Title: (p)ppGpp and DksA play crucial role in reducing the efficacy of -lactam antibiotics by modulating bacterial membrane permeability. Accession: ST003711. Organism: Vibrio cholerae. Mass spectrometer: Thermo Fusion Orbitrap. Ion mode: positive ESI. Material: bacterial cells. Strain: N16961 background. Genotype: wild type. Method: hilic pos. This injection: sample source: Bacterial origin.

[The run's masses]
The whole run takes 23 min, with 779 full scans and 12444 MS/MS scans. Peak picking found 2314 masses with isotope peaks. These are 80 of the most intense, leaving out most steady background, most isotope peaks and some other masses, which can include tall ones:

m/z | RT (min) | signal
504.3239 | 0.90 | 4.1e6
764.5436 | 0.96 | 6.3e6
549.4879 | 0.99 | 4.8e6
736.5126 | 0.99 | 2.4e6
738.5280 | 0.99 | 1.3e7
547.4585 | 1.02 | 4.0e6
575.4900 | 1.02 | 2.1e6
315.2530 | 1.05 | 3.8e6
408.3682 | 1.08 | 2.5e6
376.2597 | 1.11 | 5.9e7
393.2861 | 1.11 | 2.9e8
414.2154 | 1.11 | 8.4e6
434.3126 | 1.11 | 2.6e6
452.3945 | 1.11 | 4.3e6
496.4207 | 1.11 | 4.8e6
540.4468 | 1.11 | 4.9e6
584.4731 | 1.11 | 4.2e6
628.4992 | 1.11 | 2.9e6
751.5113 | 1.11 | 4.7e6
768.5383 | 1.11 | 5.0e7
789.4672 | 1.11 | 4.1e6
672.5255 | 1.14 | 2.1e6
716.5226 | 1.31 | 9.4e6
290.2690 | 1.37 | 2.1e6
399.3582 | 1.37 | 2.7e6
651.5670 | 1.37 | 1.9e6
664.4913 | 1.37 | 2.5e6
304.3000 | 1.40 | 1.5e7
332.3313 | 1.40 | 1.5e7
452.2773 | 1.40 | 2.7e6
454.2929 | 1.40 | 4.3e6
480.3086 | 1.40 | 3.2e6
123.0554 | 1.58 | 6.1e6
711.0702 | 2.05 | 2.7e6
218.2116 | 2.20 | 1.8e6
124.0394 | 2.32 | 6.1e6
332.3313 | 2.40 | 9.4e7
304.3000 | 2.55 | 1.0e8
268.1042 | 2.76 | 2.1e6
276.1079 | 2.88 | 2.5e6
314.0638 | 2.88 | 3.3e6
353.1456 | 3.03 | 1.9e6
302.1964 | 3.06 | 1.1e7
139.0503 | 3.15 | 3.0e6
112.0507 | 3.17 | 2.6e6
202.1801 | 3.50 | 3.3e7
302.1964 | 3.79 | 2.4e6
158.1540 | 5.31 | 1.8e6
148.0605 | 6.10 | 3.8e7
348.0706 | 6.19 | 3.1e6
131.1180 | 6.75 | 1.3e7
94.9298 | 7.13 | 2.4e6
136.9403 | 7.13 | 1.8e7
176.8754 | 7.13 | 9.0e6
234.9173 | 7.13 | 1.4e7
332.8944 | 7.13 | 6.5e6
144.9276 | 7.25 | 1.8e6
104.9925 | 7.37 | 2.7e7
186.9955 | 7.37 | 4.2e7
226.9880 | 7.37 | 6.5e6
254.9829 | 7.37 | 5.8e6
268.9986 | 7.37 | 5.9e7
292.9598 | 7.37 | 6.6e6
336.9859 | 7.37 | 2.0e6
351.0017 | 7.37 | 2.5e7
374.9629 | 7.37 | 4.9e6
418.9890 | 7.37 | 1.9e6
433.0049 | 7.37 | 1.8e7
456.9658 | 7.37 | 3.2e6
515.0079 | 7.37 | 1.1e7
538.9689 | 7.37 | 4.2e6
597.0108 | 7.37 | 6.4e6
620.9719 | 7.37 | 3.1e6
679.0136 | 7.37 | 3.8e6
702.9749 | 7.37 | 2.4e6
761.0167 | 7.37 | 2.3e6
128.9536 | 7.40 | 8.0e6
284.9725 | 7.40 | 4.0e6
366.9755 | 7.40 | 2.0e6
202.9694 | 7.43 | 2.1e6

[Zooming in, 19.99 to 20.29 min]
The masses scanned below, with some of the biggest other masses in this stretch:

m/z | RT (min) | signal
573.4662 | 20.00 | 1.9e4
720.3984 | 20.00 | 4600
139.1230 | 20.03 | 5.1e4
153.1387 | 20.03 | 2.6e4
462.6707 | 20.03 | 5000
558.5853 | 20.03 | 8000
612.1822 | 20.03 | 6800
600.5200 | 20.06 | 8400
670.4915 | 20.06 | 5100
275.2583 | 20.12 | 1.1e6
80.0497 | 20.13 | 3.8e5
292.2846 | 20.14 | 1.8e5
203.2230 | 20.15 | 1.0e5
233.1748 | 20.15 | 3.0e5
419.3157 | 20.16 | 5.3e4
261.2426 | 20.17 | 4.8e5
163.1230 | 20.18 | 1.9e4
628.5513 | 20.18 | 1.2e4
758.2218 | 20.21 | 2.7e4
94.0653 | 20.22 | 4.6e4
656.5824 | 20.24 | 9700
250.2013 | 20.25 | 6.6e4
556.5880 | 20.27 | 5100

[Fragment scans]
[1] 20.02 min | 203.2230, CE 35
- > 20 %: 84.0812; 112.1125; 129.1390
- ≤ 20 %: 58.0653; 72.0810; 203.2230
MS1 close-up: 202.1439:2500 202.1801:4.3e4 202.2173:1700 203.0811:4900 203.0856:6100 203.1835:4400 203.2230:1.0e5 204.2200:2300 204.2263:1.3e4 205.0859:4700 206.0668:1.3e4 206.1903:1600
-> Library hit: Spermine; C10H26N4; [M+H]+; NCCCNCCCCNCCCN. Belongs to Organonitrogen compounds.
Peak formulas, by exact mass: 58.0653 C3H8N+; 72.0810 C4H10N+; 84.0812 C5H10N+; 129.1390 C7H17N2+; 203.2230 precursor

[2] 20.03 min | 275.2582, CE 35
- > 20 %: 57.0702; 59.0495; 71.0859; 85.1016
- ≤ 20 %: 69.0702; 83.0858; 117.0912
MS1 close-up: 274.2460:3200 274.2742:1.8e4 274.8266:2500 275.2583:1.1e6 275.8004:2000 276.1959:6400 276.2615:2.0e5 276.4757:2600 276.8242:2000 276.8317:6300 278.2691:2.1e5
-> Ion C16H35O3+, likely [M+H]+ of C16H34O3; structure open. Estimated probability 0.99.
Peak formulas, by exact mass: 57.0702 C4H9+; 59.0495 C3H7O+; 69.0702 C5H9+; 71.0859 C5H11+; 85.1016 C6H13+; 117.0912 C6H13O2+
Chance of each structure for C16H34O3 [M+H]+: 1-(1-decoxypropan-2-yloxy)propan-2-ol, CCCCCCCCCCOCC(C)OCC(C)O 0.11; CC(C)CCCC(C)CCOCC(C)OCC(C)O (in silico) 0.08; other 0.81

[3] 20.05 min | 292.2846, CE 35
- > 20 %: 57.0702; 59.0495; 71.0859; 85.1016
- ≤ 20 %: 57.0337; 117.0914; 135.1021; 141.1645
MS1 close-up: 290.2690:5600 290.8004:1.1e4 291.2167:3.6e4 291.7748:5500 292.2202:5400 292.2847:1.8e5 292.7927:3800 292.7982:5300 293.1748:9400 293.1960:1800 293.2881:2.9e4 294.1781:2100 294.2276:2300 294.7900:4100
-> Ion C16H38NO3+, likely [M+NH4]+ of C16H34O3; structure open. Estimated probability 0.95.
Peak formulas, by exact mass: 57.0702 C4H9+; 59.0495 C3H7O+; 71.0859 C5H11+; 85.1016 C6H13+; 117.0914 C6H13O2+; 135.1021 C6H15O3+

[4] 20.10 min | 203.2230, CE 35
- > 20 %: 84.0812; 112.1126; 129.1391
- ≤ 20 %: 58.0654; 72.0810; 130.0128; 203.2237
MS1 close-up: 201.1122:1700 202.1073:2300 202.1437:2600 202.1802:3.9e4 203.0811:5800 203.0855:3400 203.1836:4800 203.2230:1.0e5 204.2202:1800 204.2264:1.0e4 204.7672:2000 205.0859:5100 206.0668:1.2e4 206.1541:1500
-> [M+H]+, C10H26N4, NCCCNCCCCNCCCN, Spermine [level 2]. Class: Organic nitrogen compounds / Organonitrogen compounds.
Peak formulas, by exact mass: 58.0654 C3H8N+; 72.0810 C4H10N+; 84.0812 C5H10N+; 129.1391 C7H17N2+; 203.2237 precursor

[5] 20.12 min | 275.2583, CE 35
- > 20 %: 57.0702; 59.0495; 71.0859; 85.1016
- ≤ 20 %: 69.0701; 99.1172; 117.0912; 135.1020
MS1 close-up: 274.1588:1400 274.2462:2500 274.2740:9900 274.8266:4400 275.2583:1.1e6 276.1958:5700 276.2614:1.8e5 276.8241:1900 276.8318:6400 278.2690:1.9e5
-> Ion C16H35O3+, likely [M+H]+ of C16H34O3; structure open. Estimated probability 0.99.
Peak formulas, by exact mass: 57.0702 C4H9+; 59.0495 C3H7O+; 69.0701 C5H9+; 71.0859 C5H11+; 85.1016 C6H13+; 117.0912 C6H13O2+
Chance of each structure for C16H34O3 [M+H]+: 1-(1-decoxypropan-2-yloxy)propan-2-ol, CCCCCCCCCCOCC(C)OCC(C)O 0.11; CC(C)CCCC(C)CCOCC(C)OCC(C)O (in silico) 0.08; other 0.81

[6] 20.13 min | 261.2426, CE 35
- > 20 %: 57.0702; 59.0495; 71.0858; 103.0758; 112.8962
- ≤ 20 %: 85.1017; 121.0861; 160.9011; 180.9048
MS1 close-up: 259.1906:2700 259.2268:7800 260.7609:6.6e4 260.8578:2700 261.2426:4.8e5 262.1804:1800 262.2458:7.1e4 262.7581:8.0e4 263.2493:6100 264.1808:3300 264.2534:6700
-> Ion C15H33O3+, likely [M+H]+ of C15H32O3; structure open. Estimated probability 0.97. Class: Organooxygen compounds.
Peak formulas, by exact mass: 57.0702 C4H9+; 59.0495 C3H7O+; 71.0858 C5H11+; 85.1017 C6H13+; 103.0758 C5H11O2+
Chance of each structure for C15H32O3 [M+H]+: 1-[2-(2-methoxyethoxy)ethoxy]decane, CCCCCCCCCCOCCOCCOC 0.45; other 0.55

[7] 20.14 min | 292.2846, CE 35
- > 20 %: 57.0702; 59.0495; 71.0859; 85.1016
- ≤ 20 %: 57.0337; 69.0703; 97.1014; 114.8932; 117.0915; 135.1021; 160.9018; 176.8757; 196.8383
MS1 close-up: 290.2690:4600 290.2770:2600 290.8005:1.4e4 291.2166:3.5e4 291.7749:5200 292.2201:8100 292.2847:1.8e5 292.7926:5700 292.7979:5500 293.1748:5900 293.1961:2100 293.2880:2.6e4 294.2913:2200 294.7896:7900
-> Ion C16H38NO3+, likely [M+NH4]+ of C16H34O3; structure open. Estimated probability 0.95.
Peak formulas, by exact mass: 57.0702 C4H9+; 59.0495 C3H7O+; 71.0859 C5H11+; 85.1016 C6H13+; 117.0915 C6H13O2+; 135.1021 C6H15O3+

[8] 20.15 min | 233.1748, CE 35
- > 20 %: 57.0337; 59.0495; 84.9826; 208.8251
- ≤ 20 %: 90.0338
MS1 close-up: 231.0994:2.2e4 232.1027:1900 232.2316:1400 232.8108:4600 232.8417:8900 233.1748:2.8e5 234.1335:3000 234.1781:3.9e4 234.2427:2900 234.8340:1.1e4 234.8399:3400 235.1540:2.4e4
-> Composition C12H25O4+; not identified further. Estimated probability 0.96.
Peak formulas, by exact mass: 57.0337 C3H5O+; 59.0495 C3H7O+
Chance of each structure: Tetrapropylene glycol, CC(O)COC(C)COC(C)COC(C)CO as [M+H-H2O]+ 0.21; 3-[3-(3-prop-2-enoxypropoxy)propoxy]propan-1-ol, C=CCOCCCOCCCOCCCO as [M+H]+ 0.03; other 0.76

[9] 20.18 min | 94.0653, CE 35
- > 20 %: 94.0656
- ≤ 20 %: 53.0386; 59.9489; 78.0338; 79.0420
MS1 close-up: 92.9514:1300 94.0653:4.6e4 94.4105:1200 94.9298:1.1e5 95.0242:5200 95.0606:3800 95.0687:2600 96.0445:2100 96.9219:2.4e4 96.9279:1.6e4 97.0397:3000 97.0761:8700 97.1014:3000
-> Composition C6H8N+; not identified further. Estimated probability 1.00.
Peak formulas, by exact mass: 53.0386 C4H5+; 78.0338 C5H4N+; 79.0420 C5H5N+•; 94.0656 precursor

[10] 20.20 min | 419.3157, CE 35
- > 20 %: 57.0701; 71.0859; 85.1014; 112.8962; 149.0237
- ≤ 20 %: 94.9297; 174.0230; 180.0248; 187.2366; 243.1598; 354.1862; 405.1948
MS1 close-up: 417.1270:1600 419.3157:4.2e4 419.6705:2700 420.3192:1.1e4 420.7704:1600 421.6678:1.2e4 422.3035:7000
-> Ion C26H43O4+, likely [M+H]+ of C26H42O4; structure open. Estimated probability 0.97. Class: Benzene and substituted derivatives.
Peak formulas, by exact mass: 57.0701 C4H9+; 71.0859 C5H11+; 85.1014 C6H13+; 149.0237 C8H5O3+; 243.1598 C13H23O4+

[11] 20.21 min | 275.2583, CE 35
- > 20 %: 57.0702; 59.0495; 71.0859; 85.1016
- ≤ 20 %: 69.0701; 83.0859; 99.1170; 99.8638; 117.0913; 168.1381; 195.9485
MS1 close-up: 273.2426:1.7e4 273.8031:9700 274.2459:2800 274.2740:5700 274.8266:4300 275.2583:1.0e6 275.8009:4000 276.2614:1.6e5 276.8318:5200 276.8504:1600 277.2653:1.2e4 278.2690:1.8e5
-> Ion C16H35O3+, likely [M+H]+ of C16H34O3; structure open. Estimated probability 0.99.
Peak formulas, by exact mass: 57.0702 C4H9+; 59.0495 C3H7O+; 71.0859 C5H11+; 85.1016 C6H13+; 117.0913 C6H13O2+
Chance of each structure for C16H34O3 [M+H]+: 1-(1-decoxypropan-2-yloxy)propan-2-ol, CCCCCCCCCCOCC(C)OCC(C)O 0.11; CC(C)CCCC(C)CCOCC(C)OCC(C)O (in silico) 0.08; other 0.81

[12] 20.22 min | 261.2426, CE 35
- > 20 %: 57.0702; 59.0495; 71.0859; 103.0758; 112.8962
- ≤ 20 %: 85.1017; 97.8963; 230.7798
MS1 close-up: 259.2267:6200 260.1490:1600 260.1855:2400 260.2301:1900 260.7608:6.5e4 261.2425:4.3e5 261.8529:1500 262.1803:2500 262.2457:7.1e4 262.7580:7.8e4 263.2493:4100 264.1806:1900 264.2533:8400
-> Ion C15H33O3+, likely [M+H]+ of C15H32O3; structure open. Estimated probability 0.97. Class: Organooxygen compounds.
Peak formulas, by exact mass: 57.0702 C4H9+; 59.0495 C3H7O+; 71.0859 C5H11+; 85.1017 C6H13+; 103.0758 C5H11O2+
Chance of each structure for C15H32O3 [M+H]+: 1-[2-(2-methoxyethoxy)ethoxy]decane, CCCCCCCCCCOCCOCCOC 0.45; other 0.55

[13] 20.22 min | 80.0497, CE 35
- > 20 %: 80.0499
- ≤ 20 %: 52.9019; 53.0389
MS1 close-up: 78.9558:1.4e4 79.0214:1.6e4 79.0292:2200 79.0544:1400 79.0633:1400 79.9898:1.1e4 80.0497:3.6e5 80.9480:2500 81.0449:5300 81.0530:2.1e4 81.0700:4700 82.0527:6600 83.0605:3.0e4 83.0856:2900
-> Composition C5H6N+; not identified further. Estimated probability 0.99.
Peak formulas, by exact mass: 53.0389 C4H5+; 80.0499 precursor

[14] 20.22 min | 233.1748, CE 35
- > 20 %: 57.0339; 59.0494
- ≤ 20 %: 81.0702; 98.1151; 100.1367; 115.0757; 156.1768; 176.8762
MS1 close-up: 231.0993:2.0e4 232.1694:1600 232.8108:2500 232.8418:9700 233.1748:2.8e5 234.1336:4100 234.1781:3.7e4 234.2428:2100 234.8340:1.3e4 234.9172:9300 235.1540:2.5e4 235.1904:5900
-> Composition C12H25O4+; not identified further. Estimated probability 0.98.
Peak formulas, by exact mass: 57.0339 C3H5O+; 59.0494 C3H7O+; 81.0702 C6H9+; 115.0757 C6H11O2+
Chance of each structure: C=CCOCC(C)OCC(C)OCC(C)O as [M+H]+ 0.05; Tetrapropylene glycol, CC(O)COC(C)COC(C)COC(C)CO as [M+H-H2O]+ 0.05; other 0.90

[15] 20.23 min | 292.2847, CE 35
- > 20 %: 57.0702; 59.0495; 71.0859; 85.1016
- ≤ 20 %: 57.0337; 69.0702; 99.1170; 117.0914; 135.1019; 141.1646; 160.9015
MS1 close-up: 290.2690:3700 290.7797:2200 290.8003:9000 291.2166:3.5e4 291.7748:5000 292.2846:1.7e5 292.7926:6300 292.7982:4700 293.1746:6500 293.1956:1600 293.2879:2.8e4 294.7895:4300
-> Ion C16H38NO3+, likely [M+NH4]+ of C16H34O3; structure open. Estimated probability 0.95.
Peak formulas, by exact mass: 57.0702 C4H9+; 59.0495 C3H7O+; 71.0859 C5H11+; 85.1016 C6H13+; 117.0914 C6H13O2+; 135.1019 C6H15O3+

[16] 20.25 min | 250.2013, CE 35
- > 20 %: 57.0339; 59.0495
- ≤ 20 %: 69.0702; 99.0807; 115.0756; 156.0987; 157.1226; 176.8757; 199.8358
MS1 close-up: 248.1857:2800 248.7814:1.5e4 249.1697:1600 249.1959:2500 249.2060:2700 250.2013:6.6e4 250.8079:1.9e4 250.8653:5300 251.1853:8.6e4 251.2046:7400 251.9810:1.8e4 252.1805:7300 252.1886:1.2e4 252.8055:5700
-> Best ion formula, uncertain: C12H28NO4+. Estimated probability 0.67.
Peak formulas, by exact mass: 57.0339 C3H5O+; 59.0495 C3H7O+; 69.0702 C5H9+; 99.0807 C6H11O+; 115.0756 C6H11O2+; 157.1226 C9H17O2+

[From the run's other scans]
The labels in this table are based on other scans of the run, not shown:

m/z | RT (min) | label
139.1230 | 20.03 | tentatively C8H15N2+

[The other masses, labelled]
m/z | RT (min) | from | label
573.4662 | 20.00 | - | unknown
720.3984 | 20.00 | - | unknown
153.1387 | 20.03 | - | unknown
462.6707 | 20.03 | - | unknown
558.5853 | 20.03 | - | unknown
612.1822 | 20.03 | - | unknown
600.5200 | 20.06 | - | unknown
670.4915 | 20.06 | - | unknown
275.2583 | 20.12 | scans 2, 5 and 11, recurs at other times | probably C16H34O3 [M+H]+ (perhaps background, or a peak's tail)
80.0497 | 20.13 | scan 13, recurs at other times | C5H6N+ (perhaps background, or a peak's tail)
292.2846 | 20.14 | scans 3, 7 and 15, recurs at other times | probably C16H34O3 [M+NH4]+ (perhaps background, or a peak's tail)
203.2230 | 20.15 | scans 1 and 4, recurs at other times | putatively Spermine, C10H26N4 [M+H]+ (perhaps background, or a peak's tail)
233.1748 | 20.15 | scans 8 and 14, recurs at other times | C12H25O4+ (perhaps background, or a peak's tail)
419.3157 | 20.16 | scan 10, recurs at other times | probably C26H42O4 [M+H]+ (perhaps background, or a peak's tail)
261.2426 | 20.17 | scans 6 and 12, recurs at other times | probably C15H32O3 [M+H]+ (perhaps background, or a peak's tail)
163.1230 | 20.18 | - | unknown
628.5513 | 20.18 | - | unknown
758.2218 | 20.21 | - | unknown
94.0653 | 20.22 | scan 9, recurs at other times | C6H8N+ (perhaps background, or a peak's tail)
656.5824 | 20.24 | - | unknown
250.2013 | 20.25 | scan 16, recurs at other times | tentatively C12H28NO4+ (perhaps background, or a peak's tail)
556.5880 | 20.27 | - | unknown